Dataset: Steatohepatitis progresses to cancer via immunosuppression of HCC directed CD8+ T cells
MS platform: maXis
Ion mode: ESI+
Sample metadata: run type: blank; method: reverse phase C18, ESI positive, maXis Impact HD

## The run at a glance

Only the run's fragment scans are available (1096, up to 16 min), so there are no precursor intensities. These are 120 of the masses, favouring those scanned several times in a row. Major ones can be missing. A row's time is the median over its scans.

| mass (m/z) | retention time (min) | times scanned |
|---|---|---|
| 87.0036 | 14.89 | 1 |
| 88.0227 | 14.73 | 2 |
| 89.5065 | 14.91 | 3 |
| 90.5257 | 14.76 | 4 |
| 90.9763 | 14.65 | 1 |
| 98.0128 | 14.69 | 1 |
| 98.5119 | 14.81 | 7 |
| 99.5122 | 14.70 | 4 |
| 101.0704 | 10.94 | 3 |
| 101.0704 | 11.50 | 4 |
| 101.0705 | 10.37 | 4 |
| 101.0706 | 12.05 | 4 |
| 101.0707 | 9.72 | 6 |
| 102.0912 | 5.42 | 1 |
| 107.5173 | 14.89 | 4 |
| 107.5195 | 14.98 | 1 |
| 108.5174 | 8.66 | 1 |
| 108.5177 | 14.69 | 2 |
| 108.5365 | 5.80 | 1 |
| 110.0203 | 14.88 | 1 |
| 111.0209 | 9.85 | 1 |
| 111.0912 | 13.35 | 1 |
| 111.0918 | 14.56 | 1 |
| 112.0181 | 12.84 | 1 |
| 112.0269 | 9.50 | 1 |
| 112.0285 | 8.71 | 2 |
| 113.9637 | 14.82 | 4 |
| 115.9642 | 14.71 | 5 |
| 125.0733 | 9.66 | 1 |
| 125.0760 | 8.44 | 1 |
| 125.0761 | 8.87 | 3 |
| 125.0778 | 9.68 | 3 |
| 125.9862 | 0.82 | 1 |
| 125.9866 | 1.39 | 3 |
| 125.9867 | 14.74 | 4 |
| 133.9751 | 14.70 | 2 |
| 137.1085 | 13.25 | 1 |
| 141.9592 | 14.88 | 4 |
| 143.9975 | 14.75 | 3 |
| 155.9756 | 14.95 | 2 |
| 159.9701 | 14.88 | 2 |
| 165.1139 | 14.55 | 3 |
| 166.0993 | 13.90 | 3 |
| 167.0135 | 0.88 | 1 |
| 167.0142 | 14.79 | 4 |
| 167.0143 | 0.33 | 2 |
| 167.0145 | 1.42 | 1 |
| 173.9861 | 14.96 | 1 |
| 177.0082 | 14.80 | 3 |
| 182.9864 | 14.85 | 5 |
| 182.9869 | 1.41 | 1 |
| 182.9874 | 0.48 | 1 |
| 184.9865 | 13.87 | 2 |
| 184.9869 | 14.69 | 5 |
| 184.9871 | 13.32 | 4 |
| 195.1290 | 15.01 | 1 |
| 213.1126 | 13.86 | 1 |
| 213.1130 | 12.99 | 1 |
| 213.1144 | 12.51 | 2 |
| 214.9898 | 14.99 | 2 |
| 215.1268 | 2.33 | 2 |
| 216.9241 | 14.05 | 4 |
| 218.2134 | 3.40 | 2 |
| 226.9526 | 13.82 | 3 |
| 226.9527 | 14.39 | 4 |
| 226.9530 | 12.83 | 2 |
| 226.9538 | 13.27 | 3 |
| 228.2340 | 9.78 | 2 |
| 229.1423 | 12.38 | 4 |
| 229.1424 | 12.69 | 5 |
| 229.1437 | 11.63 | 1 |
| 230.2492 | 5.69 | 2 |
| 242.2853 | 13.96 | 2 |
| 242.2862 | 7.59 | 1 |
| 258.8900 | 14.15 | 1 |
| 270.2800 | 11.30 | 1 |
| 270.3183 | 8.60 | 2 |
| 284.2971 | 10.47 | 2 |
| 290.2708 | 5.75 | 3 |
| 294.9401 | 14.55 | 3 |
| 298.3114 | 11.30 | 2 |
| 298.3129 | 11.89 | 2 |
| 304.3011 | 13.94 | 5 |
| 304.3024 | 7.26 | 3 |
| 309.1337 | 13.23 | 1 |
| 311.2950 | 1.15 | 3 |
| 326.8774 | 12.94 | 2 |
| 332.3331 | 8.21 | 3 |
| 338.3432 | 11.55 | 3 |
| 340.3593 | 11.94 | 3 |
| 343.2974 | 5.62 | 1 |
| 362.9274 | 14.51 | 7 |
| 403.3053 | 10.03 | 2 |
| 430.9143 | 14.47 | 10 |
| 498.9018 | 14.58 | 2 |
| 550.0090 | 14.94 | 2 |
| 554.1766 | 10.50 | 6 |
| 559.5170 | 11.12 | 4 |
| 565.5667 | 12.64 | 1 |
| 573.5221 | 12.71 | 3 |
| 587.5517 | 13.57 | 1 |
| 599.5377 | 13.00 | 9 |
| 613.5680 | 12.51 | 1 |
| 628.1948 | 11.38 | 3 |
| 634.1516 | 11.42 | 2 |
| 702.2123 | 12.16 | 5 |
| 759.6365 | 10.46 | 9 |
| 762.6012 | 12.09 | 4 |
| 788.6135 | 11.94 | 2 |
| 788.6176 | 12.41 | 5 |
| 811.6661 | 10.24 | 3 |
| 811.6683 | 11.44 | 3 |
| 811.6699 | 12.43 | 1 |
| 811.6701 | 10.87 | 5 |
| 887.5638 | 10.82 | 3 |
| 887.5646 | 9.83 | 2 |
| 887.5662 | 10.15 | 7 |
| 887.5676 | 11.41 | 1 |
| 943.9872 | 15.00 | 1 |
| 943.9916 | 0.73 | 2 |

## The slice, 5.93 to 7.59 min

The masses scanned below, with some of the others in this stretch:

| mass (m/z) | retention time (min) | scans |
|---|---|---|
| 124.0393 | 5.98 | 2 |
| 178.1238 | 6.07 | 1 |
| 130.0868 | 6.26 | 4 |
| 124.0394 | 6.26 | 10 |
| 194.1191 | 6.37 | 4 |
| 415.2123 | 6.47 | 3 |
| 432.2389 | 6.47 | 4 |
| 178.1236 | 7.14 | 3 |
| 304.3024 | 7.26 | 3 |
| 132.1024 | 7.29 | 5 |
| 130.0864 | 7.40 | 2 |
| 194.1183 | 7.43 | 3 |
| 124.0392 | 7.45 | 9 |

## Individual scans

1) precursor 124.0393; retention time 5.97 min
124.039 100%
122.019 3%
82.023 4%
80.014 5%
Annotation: Ion formula probably C6H6NO2+.

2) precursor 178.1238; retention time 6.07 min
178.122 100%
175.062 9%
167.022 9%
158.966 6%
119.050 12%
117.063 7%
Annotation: Ion formula probably C11H16NO+. A better scan would help confirm this.

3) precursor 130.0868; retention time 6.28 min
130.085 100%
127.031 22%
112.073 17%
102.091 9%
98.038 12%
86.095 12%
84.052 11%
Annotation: Ion formula probably C6H12NO2+.

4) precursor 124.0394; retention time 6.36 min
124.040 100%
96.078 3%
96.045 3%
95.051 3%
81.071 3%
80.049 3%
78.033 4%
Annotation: Likely nicotinic acid, O=C(O)c1cccnc1 (C6H5NO2, [M+H]+). Class: Pyridines and derivatives. A better scan would help confirm this.
Fragment ions:
m/z 78.033 C5H4N+ loss of CH2O2
m/z 80.049 C5H6N+ loss of CO2
m/z 96.045 C5H6NO+ loss of CO
m/z 124.040 precursor
Ranked candidates for C6H5NO2 [M+H]+:
nicotinic acid, O=C(O)c1cccnc1 (0.82)
not listed (0.18)

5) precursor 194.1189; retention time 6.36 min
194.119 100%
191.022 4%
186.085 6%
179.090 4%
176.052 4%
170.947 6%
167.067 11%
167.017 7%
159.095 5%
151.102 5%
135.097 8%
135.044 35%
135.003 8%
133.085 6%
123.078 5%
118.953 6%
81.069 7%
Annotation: Ion formula probably C11H16NO2+. A better scan would help confirm this.

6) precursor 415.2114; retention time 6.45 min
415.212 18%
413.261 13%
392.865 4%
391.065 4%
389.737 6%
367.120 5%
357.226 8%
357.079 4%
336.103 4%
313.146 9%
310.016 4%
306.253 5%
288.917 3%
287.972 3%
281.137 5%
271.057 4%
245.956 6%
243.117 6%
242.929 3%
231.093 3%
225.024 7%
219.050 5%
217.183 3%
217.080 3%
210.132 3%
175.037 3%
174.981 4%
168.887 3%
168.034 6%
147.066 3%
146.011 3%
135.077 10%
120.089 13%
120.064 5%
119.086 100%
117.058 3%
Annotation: Ion C24H31O6+, likely [M+H]+ of C24H30O6; structure open.
Fragment ions:
m/z 119.086 C9H11+
m/z 281.137 C15H21O5+
m/z 313.146 C19H21O4+
m/z 415.212 precursor

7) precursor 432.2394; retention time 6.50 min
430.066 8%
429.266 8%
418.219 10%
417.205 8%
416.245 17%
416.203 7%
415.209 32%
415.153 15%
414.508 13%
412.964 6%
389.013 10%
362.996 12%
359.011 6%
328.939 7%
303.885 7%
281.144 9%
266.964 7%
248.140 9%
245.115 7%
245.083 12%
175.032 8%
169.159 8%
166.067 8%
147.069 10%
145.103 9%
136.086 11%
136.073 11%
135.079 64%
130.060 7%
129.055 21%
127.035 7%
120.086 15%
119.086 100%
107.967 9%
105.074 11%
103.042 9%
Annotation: Comes out with scan 6, and together they fit one molecule, C24H30O6, as [M+H]+ there and [M+NH4]+ here. So this ion is probably C24H34NO6+.
Fragment ions:
m/z 119.086 C9H11+
m/z 129.055 C6H9O3+
m/z 135.079 C9H11O+
m/z 145.103 C11H13+
m/z 169.159 C11H21O+
m/z 245.083 C14H13O4+
m/z 245.115 C15H17O3+
m/z 415.209 C24H31O6+ loss of NH3
m/z 416.203 C23H30NO6+ loss of CH4
m/z 418.219 C23H32NO6+ loss of CH2

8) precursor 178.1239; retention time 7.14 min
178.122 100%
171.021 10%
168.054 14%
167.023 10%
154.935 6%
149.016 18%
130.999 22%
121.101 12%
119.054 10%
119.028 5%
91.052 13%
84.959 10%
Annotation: Composition C11H16NO+; not identified further. A better scan would help confirm this.

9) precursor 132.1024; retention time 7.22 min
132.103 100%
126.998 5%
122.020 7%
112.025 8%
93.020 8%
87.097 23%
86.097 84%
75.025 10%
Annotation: Ion C6H14NO2+, likely [M+H]+ of C6H13NO2; structure open. A better scan would help confirm this.
Fragment ions:
m/z 86.097 C5H12N+ loss of CH2O2
m/z 132.103 precursor
Ranked candidates for C6H13NO2 [M+H]+:
Leucine, CC(C)CC(N)C(=O)O (0.23)
not listed (0.77)

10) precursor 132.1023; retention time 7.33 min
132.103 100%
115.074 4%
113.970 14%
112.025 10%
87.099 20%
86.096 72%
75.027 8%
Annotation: Ion C6H14NO2+, likely [M+H]+ of C6H13NO2; structure open.
Fragment ions:
m/z 86.096 C5H12N+ loss of CH2O2
m/z 115.074 C6H11O2+ loss of NH3
m/z 132.103 precursor
Ranked candidates for C6H13NO2 [M+H]+:
Leucine, CC(C)CC(N)C(=O)O (0.44)
Isoleucine, CCC(C)C(N)C(=O)O (0.09)
not listed (0.47)

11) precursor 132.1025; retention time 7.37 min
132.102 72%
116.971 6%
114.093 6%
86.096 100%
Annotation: Ion C6H14NO2+, likely [M+H]+ of C6H13NO2; structure open.
Fragment ions:
m/z 86.096 C5H12N+ loss of CH2O2
m/z 132.102 precursor
Ranked candidates for C6H13NO2 [M+H]+:
Leucine, CC(C)CC(N)C(=O)O (0.26)
Isoleucine, CCC(C)C(N)C(=O)O (0.05)
not listed (0.69)

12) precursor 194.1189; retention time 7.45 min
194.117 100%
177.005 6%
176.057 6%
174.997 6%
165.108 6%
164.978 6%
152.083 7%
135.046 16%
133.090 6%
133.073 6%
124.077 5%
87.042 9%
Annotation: Ion formula probably C11H16NO2+. A better scan would help confirm this.

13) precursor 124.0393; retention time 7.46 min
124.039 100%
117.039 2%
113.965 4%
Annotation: Composition C6H6NO2+; not identified further. A better scan would help confirm this.

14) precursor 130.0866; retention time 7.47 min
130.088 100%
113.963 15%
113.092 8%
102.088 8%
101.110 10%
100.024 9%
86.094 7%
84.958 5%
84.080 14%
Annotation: Ion C6H12NO2+, likely [M+H]+ of C6H11NO2; structure open.

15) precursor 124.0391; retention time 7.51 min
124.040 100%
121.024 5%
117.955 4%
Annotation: Ion formula probably C6H6NO2+. A better scan would help confirm this.

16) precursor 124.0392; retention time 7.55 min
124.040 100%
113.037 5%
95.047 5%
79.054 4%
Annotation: Composition C6H6NO2+; not identified further. A better scan would help confirm this.

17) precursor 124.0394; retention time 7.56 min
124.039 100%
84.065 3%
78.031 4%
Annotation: Composition C6H6NO2+; not identified further. A better scan would help confirm this.

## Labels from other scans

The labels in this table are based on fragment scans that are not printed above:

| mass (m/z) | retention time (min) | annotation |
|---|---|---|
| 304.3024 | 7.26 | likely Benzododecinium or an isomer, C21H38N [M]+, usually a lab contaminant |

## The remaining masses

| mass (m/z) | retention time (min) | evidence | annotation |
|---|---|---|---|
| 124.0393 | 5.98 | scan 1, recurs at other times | tentatively C6H6NO2+ (perhaps background, or a peak's tail) |
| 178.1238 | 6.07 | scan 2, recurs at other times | tentatively C11H16NO+ (perhaps background, or a peak's tail) |
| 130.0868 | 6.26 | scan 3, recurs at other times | tentatively C6H12NO2+ (perhaps background, or a peak's tail) |
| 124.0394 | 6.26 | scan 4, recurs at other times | likely nicotinic acid, C6H5NO2 [M+H]+ (perhaps background, or a peak's tail) |
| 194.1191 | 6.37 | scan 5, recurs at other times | tentatively C11H16NO2+ (perhaps background, or a peak's tail) |
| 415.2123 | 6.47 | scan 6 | probably C24H30O6 [M+H]+ |
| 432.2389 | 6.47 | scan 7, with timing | probably [M+NH4]+ of the molecule that gives 415.2123 (C24H30O6) |
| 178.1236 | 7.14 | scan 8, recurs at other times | probably C11H16NO+ (perhaps background, or a peak's tail) |
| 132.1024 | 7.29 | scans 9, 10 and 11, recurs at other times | probably C6H13NO2 [M+H]+ (perhaps background, or a peak's tail) |
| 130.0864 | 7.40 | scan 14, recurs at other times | probably C6H11NO2 [M+H]+ (perhaps background, or a peak's tail) |
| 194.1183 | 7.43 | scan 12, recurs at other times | tentatively C11H16NO2+ (perhaps background, or a peak's tail) |
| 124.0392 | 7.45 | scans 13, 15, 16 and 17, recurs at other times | probably C6H6NO2+ (perhaps background, or a peak's tail) |

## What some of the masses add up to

- At 6.47 min, 2 masses probably come from one molecule, C24H30O6: 415.2123 [M+H]+ and 432.2389 [M+NH4]+.